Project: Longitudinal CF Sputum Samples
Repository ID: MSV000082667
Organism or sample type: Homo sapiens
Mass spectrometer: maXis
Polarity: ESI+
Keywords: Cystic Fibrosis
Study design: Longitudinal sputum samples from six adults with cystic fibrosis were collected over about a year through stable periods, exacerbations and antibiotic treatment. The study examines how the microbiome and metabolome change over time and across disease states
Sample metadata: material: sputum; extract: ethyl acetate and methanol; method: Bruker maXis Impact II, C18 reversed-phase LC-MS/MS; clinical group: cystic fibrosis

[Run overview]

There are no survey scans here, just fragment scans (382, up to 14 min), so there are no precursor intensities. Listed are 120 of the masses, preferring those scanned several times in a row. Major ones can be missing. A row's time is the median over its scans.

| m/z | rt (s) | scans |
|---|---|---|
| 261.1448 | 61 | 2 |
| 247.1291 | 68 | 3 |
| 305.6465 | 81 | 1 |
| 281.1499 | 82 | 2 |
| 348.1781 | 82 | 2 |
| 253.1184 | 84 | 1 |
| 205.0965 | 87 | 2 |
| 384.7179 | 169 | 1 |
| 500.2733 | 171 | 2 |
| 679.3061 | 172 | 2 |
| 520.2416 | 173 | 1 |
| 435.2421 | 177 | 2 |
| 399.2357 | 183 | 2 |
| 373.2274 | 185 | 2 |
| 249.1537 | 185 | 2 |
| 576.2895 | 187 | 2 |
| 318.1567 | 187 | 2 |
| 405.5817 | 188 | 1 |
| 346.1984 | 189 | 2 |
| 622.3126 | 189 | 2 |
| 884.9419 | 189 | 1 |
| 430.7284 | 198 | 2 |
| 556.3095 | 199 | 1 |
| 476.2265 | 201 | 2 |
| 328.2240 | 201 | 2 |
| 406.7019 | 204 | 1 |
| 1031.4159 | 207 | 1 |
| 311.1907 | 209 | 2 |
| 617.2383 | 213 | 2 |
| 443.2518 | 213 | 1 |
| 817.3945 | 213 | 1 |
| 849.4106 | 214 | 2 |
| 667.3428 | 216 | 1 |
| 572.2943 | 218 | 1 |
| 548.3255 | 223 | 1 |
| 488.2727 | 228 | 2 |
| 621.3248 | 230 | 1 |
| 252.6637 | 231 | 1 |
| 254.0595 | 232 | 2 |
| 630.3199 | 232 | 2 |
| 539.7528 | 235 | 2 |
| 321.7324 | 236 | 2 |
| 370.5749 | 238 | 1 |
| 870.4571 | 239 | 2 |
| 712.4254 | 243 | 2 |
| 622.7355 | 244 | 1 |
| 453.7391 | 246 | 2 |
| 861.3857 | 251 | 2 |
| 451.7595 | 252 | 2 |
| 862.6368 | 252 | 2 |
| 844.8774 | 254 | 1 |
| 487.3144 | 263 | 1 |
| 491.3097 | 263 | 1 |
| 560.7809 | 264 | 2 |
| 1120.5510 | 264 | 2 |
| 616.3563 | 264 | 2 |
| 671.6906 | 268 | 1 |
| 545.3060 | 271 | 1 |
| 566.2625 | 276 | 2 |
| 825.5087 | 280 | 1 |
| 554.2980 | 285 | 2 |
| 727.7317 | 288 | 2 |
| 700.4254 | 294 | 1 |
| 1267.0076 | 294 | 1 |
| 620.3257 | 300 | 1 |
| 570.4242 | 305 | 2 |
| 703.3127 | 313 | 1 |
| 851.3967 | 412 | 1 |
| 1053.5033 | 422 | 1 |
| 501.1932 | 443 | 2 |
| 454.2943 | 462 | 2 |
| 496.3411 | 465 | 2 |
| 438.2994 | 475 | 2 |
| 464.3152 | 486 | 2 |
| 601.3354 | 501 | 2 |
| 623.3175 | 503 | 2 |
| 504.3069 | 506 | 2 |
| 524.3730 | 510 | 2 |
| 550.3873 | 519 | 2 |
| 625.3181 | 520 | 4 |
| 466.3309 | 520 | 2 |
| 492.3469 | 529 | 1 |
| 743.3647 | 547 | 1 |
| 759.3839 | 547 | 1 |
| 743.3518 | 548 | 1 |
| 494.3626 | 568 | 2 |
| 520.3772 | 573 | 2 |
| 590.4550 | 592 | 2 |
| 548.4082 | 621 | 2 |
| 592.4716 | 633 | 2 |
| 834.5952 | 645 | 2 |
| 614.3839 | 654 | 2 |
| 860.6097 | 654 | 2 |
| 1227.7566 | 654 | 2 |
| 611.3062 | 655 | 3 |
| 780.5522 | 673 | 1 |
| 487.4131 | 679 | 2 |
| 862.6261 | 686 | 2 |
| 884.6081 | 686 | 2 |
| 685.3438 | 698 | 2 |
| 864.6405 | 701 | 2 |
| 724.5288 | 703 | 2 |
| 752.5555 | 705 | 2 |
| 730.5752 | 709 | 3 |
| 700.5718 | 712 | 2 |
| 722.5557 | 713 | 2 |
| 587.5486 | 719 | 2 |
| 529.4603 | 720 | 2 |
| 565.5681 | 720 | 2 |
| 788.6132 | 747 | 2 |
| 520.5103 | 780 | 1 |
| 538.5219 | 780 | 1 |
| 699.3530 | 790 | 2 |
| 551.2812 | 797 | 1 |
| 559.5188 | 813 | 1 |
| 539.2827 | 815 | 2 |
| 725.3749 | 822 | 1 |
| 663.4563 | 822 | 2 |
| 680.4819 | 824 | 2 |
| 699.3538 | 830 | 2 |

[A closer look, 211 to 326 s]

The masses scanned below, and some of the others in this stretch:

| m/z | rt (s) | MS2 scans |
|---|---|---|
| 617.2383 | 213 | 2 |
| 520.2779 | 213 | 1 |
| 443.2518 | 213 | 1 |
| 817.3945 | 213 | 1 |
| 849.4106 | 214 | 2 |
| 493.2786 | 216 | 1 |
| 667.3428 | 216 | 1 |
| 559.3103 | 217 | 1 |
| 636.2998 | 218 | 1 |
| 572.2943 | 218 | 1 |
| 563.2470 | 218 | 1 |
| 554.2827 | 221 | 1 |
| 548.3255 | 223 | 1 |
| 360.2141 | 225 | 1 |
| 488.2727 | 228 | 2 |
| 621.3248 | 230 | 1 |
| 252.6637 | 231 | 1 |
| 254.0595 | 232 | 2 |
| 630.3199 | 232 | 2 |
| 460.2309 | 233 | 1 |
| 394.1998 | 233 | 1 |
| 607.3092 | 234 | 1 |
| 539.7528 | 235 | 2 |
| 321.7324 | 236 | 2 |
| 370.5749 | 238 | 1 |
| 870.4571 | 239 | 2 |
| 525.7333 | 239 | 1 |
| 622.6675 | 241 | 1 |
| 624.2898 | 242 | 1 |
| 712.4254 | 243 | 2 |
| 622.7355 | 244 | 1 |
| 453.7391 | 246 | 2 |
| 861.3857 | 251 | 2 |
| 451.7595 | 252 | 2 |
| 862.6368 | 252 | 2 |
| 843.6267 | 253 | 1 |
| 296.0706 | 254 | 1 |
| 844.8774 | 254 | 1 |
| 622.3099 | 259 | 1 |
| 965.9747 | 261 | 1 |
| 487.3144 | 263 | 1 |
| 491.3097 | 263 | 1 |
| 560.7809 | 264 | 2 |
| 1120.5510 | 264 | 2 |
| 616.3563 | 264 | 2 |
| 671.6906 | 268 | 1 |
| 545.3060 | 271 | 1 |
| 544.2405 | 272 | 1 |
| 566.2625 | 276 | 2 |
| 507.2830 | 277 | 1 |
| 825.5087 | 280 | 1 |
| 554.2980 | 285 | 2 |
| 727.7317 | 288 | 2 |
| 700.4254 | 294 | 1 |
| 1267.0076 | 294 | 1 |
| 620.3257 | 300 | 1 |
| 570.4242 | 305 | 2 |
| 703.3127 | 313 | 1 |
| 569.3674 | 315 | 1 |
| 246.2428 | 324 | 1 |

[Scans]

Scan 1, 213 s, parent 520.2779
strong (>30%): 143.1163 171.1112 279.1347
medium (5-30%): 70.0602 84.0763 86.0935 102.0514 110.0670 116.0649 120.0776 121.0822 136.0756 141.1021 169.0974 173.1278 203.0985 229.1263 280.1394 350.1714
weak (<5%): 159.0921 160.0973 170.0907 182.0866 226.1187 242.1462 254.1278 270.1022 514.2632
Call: Likely formula C25H37N5O7 ([M+H]+, ion C25H38N5O7+).
Peaks: 120.0776 C3H10N3O2+; 136.0756 C8H10NO+; 141.1021 C7H13N2O+; 159.0921 C10H11N2+; 160.0973 C7H14NO3+; 169.0974 C8H13N2O2+; 173.1278 C8H17N2O2+; 226.1187 C10H16N3O3+; 242.1462 C6H20N5O5+; 254.1278 C15H16N3O+; 270.1022 C18H12N3+; 279.1347 C14H19N2O4+; 350.1714 C17H24N3O5+

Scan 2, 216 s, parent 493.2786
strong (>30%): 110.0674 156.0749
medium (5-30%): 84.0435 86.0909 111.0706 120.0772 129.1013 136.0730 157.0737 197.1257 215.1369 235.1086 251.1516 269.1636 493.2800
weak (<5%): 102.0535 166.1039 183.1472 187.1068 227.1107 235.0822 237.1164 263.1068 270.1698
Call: Best ion formula, uncertain: C23H37N6O6+.
Peaks: 84.0435 C4H6NO+; 120.0772 C3H10N3O2+; 129.1013 C6H13N2O+; 187.1068 C8H15N2O3+; 235.0822 C10H11N4O3+; 235.1086 C12H15N2O3+; 251.1516 C14H21NO3+•; 263.1068 C18H15O2+; 269.1636 C17H21N2O+; 493.2800 C23H37N6O6+ (precursor)

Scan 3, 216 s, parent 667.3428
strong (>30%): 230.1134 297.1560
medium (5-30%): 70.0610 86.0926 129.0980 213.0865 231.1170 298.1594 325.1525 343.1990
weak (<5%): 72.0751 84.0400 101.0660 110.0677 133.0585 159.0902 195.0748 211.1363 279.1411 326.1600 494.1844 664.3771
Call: Best ion formula, uncertain: C29H47N8O10+.
Peaks: 213.0865 C9H13N2O4+; 230.1134 C9H16N3O4+; 279.1411 C8H19N6O5+; 325.1525 C15H17N8O+

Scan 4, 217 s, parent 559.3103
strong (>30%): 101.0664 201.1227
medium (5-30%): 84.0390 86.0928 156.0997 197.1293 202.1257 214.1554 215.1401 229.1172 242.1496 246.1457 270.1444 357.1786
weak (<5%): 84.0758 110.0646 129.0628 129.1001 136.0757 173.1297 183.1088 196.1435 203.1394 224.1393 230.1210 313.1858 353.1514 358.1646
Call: Likely formula C24H42N6O9 ([M+H]+, ion C24H43N6O9+).
Peaks: 183.1088 C4H15N4O4+; 196.1435 C10H18N3O+; 197.1293 C10H17N2O2+; 201.1227 C9H17N2O3+; 214.1554 C10H20N3O2+; 224.1393 C11H18N3O2+; 229.1172 C10H17N2O4+; 242.1496 C11H20N3O3+; 246.1457 C10H20N3O4+; 270.1444 C12H20N3O4+; 357.1786 C17H27NO7+•

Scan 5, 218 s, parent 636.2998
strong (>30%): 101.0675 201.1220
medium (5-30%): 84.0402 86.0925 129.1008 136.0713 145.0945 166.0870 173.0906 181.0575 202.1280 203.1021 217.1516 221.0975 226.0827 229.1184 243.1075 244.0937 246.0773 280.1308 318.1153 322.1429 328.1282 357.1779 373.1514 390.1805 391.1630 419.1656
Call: Likely formula C28H41N7O10 ([M+H]+, ion C28H42N7O10+).
Peaks: 136.0713 C3H10N3O3+; 166.0870 C9H12NO2+; 203.1021 C8H15N2O4+; 246.0773 C14H8N5+; 280.1308 C14H14N7+; 322.1429 C20H20NO3+; 328.1282 C17H18N3O4+; 373.1514 C18H21N4O5+

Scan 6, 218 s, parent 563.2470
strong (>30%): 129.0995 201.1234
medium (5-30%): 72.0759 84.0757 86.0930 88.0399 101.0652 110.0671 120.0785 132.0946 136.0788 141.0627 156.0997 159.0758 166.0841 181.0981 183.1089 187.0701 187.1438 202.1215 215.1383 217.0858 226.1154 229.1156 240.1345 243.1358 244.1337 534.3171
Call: Fragments with one fitting formula: 159.0758 C6H11N2O3+, 88.0399 C3H6NO2+.

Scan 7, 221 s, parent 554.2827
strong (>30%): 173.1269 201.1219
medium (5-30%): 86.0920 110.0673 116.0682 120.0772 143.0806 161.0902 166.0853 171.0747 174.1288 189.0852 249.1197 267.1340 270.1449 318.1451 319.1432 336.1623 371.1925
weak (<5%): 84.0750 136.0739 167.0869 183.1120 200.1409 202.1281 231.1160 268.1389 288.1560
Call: Likely formula C25H39N5O9 ([M+H]+, ion C25H40N5O9+).
Peaks: 120.0772 C3H10N3O2+; 143.0806 C6H11N2O2+; 166.0853 C9H12NO2+; 183.1120 C9H15N2O2+; 231.1160 C18H15+; 249.1197 C8H17N4O5+; 267.1340 C13H19N2O4+; 270.1449 C12H20N3O4+; 288.1560 C12H22N3O5+; 318.1451 C16H20N3O4+; 371.1925 C16H27N4O6+
Ranked candidates for C25H39N5O9 [M+H]+: CC(C)CC(NC(=O)C(N)CO)C(=O)NC(CO)C(=O)NC(C(=O)NC(Cc1ccccc1)C(=O)O)C(C)O (in silico): 7%; CCC(C)C(NC(=O)C(N)CO)C(=O)NC(CO)C(=O)NC(C(=O)NC(Cc1ccccc1)C(=O)O)C(C)O (in silico): 4%; none of these: 89%

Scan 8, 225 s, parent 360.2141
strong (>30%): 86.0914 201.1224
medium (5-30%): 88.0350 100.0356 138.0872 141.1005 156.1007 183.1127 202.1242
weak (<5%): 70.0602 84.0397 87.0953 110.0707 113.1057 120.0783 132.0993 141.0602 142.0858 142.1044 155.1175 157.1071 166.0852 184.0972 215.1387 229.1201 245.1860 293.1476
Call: Likely formula C16H29N3O6 ([M+H]+, ion C16H30N3O6+). A better scan would help confirm this.
Peaks: 138.0872 C3H12N3O3+; 183.1127 C9H15N2O2+; 184.0972 C9H14NO3+; 201.1224 C9H17N2O3+
Ranked candidates for C16H29N3O6 [M+H]+: Asp-Ile-Leu, CCC(C)C(NC(=O)C(N)CC(=O)O)C(=O)NC(CC(C)C)C(=O)O: 11%; Asp-Ile-Ile, CCC(C)C(NC(=O)C(NC(=O)C(N)CC(=O)O)C(C)CC)C(=O)O: 8%; Asp-Leu-Leu, CC(C)CC(NC(=O)C(CC(C)C)NC(=O)C(N)CC(=O)O)C(=O)O: 7%; Leu-Asp-Leu, CC(C)CC(N)C(=O)NC(CC(=O)O)C(=O)NC(CC(C)C)C(=O)O: 5%; Asp-Leu-Ile, CCC(C)C(NC(=O)C(CC(C)C)NC(=O)C(N)CC(=O)O)C(=O)O: 3%; none of these: 66%

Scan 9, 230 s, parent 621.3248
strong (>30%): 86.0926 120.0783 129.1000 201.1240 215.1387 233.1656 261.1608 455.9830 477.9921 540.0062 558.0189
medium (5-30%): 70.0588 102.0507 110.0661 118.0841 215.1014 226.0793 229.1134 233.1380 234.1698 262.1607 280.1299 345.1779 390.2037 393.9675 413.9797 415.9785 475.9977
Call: Likely formula C29H44N6O9 ([M+H]+, ion C29H45N6O9+).
Peaks: 201.1240 C9H17N2O3+; 215.1387 C10H19N2O3+; 229.1134 C5H17N4O6+; 233.1380 C11H21O5+; 233.1656 C14H21N2O+; 261.1608 C15H21N2O2+; 280.1299 C13H18N3O4+
Ranked candidates for C29H44N6O9 [M+H]+: CC(C)CC(NC(=O)C(N)Cc1ccccc1)C(=O)NC(CCC(=O)O)C(=O)NC(CC(N)=O)C(=O)NC(C(=O)O)C(C)C (in silico): 8%; CCC(C)C(NC(=O)C(N)Cc1ccccc1)C(=O)NC(CCC(=O)O)C(=O)NC(CC(N)=O)C(=O)NC(C(=O)O)C(C)C (in silico): 4%; none of these: 88%

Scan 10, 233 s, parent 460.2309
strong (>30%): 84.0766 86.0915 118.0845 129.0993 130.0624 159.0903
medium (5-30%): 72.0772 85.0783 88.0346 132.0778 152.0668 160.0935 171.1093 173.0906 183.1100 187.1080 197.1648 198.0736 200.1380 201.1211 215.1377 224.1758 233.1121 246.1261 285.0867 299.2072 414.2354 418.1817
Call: Precursor loses C3H6 to 418.1817.

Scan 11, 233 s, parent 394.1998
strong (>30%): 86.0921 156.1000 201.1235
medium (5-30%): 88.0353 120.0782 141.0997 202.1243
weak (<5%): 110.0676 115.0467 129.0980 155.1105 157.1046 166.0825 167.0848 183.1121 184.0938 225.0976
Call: Likely formula C19H27N3O6 ([M+H]+, ion C19H28N3O6+). Class: Polypeptides. A better scan would help confirm this.
Peaks: 166.0825 C4H12N3O4+; 183.1121 C9H15N2O2+; 201.1235 C9H17N2O3+

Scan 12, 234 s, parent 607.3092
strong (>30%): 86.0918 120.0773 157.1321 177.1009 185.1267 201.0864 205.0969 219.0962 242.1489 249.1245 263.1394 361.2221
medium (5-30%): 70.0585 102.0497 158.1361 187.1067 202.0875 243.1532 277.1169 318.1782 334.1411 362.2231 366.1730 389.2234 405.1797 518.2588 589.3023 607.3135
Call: Likely formula C28H42N6O9 ([M+H]+, ion C28H43N6O9+).
Peaks: 120.0773 C3H10N3O2+; 177.1009 C8H11N5+•; 187.1067 C8H15N2O3+; 201.0864 C8H13N2O4+; 205.0969 C11H13N2O2+; 242.1489 C11H20N3O3+; 249.1245 C13H17N2O3+; 263.1394 C14H19N2O3+; 405.1797 C21H27NO7+•; 518.2588 C25H36N5O7+; 607.3135 C28H43N6O9+ (precursor)
Ranked candidates for C28H42N6O9 [M+H]+: CC(C)CC(NC(=O)C(C)N)C(=O)NCC(=O)NC(Cc1ccccc1)C(=O)NC(CCC(=O)O)C(=O)NC(C)C(=O)O (in silico): 11%; none of these: 89%

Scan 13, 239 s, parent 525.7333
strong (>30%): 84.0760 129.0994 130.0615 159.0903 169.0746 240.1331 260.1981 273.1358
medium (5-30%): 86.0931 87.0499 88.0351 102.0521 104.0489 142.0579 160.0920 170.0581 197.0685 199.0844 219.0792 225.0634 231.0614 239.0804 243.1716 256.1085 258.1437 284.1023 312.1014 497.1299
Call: Fragments with one fitting formula: 104.0489 C7H6N+.

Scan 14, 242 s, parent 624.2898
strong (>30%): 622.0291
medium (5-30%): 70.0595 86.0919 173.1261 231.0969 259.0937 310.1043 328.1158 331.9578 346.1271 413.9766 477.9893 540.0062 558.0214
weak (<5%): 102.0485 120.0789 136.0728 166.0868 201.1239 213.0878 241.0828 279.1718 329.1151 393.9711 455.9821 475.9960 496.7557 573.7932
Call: Likely formula C28H41N5O11 ([M+H]+, ion C28H42N5O11+). Much of the strong signal is not assigned to this ion.

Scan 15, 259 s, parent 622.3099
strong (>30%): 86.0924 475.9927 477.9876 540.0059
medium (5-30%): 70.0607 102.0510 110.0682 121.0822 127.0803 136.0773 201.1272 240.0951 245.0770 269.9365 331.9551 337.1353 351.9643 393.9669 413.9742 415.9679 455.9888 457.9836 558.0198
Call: Composition C29H44N5O10+; not identified further. A better scan would help confirm this.

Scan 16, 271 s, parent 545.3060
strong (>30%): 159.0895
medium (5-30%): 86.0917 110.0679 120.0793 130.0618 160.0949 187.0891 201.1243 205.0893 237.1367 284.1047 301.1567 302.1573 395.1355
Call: Formula candidates: C30H45N2O5S+ 0.12.

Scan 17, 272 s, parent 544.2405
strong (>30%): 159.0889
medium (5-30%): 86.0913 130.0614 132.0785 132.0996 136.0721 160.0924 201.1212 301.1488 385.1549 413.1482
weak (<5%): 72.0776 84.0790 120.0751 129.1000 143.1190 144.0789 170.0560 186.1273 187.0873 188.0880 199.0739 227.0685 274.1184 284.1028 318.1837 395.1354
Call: Likely formula C26H33N5O8 ([M+H]+, ion C26H34N5O8+).
Peaks: 130.0614 C4H8N3O2+; 136.0721 C3H10N3O3+; 170.0560 C6H8N3O3+; 187.0873 C11H11N2O+; 274.1184 C14H16N3O3+; 385.1549 C24H21N2O3+; 395.1354 C20H19N4O5+; 413.1482 C25H21N2O4+

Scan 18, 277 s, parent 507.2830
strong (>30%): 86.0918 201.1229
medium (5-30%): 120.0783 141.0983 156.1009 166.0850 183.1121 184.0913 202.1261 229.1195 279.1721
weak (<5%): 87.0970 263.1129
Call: Tentatively CC(C)CC(NC(=O)C(NC(=O)C(N)CCC(=O)O)C(C)C)C(=O)NC(Cc1ccccc1)C(=O)O or a related isomer (C25H38N4O7, [M+H]+). Class: Polypeptides.
Peaks: 183.1121 C9H15N2O2+; 201.1229 C9H17N2O3+

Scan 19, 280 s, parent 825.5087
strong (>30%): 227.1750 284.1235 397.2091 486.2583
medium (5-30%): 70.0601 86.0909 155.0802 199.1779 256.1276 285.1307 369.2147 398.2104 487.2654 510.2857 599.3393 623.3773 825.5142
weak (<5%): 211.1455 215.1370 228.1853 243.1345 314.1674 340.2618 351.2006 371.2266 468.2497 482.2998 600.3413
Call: Best ion formula, uncertain: C39H69N8O11+.
Peaks: 155.0802 C5H9N5O+•; 227.1750 C12H23N2O2+; 284.1235 C12H18N3O5+; 285.1307 C10H17N6O4+; 486.2583 C26H36N3O6+; 510.2857 C19H40N7O9+; 825.5142 C39H69N8O11+ (precursor)

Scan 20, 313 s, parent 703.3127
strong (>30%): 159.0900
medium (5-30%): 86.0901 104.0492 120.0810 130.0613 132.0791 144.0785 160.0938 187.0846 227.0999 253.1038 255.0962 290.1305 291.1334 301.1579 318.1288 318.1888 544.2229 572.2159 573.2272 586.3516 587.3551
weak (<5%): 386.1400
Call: Best ion formula, uncertain: C33H47N6O9S+.

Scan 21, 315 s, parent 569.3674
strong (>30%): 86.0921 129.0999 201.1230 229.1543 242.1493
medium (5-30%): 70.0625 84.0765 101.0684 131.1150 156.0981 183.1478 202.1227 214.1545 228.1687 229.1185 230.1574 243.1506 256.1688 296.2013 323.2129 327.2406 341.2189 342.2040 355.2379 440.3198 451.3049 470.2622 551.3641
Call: Likely formula C27H48N6O7 ([M+H]+, ion C27H49N6O7+).
Peaks: 201.1230 C9H17N2O3+; 202.1227 C13H16NO+; 214.1545 C10H20N3O2+; 229.1543 C11H21N2O3+; 242.1493 C11H20N3O3+; 256.1688 C17H22NO+; 296.2013 C20H26NO+; 341.2189 C16H29N4O4+; 342.2040 C18H30O6+•; 470.2622 C21H36N5O7+

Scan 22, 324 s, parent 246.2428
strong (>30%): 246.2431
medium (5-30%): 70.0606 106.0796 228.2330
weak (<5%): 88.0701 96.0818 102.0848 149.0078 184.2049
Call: Likely formula C14H31NO2 ([M+H]+, ion C14H32NO2+).

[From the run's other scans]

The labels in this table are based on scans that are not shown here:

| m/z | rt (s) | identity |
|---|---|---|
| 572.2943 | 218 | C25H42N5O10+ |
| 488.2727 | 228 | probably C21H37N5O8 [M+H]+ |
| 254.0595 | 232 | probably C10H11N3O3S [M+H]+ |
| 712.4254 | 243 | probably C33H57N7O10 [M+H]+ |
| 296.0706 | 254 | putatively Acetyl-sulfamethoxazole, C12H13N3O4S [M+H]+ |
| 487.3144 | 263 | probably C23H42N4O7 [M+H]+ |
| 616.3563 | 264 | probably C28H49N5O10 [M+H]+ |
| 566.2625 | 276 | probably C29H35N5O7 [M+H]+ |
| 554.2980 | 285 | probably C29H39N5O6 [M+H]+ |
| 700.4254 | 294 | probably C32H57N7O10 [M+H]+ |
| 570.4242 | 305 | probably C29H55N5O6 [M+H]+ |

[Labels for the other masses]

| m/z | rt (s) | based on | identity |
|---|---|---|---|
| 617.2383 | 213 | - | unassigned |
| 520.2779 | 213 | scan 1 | probably C25H37N5O7 [M+H]+ |
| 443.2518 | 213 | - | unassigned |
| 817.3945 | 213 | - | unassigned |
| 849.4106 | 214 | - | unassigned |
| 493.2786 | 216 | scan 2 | tentatively C23H37N6O6+ |
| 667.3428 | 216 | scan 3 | tentatively C29H47N8O10+ |
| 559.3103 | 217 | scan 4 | probably C24H42N6O9 [M+H]+ |
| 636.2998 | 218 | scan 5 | probably C28H41N7O10 [M+H]+ |
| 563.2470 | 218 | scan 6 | unassigned |
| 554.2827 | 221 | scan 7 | probably C25H39N5O9 [M+H]+ |
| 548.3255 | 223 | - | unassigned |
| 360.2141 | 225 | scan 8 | probably C16H29N3O6 [M+H]+ |
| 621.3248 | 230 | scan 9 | probably C29H44N6O9 [M+H]+ |
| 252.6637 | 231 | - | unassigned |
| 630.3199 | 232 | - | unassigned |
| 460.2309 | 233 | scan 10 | unassigned |
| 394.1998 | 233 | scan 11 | probably C19H27N3O6 [M+H]+ |
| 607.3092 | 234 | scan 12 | probably C28H42N6O9 [M+H]+ |
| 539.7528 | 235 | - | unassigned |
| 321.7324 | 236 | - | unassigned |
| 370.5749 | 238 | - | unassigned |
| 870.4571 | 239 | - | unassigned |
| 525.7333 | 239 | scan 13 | unassigned |
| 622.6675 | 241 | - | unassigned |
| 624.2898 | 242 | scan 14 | probably C28H41N5O11 [M+H]+ (the spectrum may be mixed) |
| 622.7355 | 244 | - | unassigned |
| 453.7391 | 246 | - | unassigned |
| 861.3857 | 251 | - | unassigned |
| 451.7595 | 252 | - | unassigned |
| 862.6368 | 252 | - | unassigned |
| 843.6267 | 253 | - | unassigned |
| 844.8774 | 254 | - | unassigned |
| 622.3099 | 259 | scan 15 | probably C29H44N5O10+ |
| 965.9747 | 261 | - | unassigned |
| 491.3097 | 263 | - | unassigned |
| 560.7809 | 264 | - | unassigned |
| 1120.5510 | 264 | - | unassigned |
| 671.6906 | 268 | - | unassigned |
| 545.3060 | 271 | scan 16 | unassigned |
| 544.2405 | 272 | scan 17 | probably C26H33N5O8 [M+H]+ |
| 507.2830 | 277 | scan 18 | tentatively CC(C)CC(NC(=O)C(NC(=O)C(N)CCC(=O)O)C(C)C)C(=O)NC(Cc1ccccc1)C(=O)O or an isomer, C25H38N4O7 [M+H]+ |
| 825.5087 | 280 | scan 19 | tentatively C39H69N8O11+ |
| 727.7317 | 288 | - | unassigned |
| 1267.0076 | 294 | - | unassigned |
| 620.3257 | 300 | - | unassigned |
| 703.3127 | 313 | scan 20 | tentatively C33H47N6O9S+ |
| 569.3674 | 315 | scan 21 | probably C27H48N6O7 [M+H]+ |
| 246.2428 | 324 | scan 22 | probably C14H31NO2 [M+H]+ |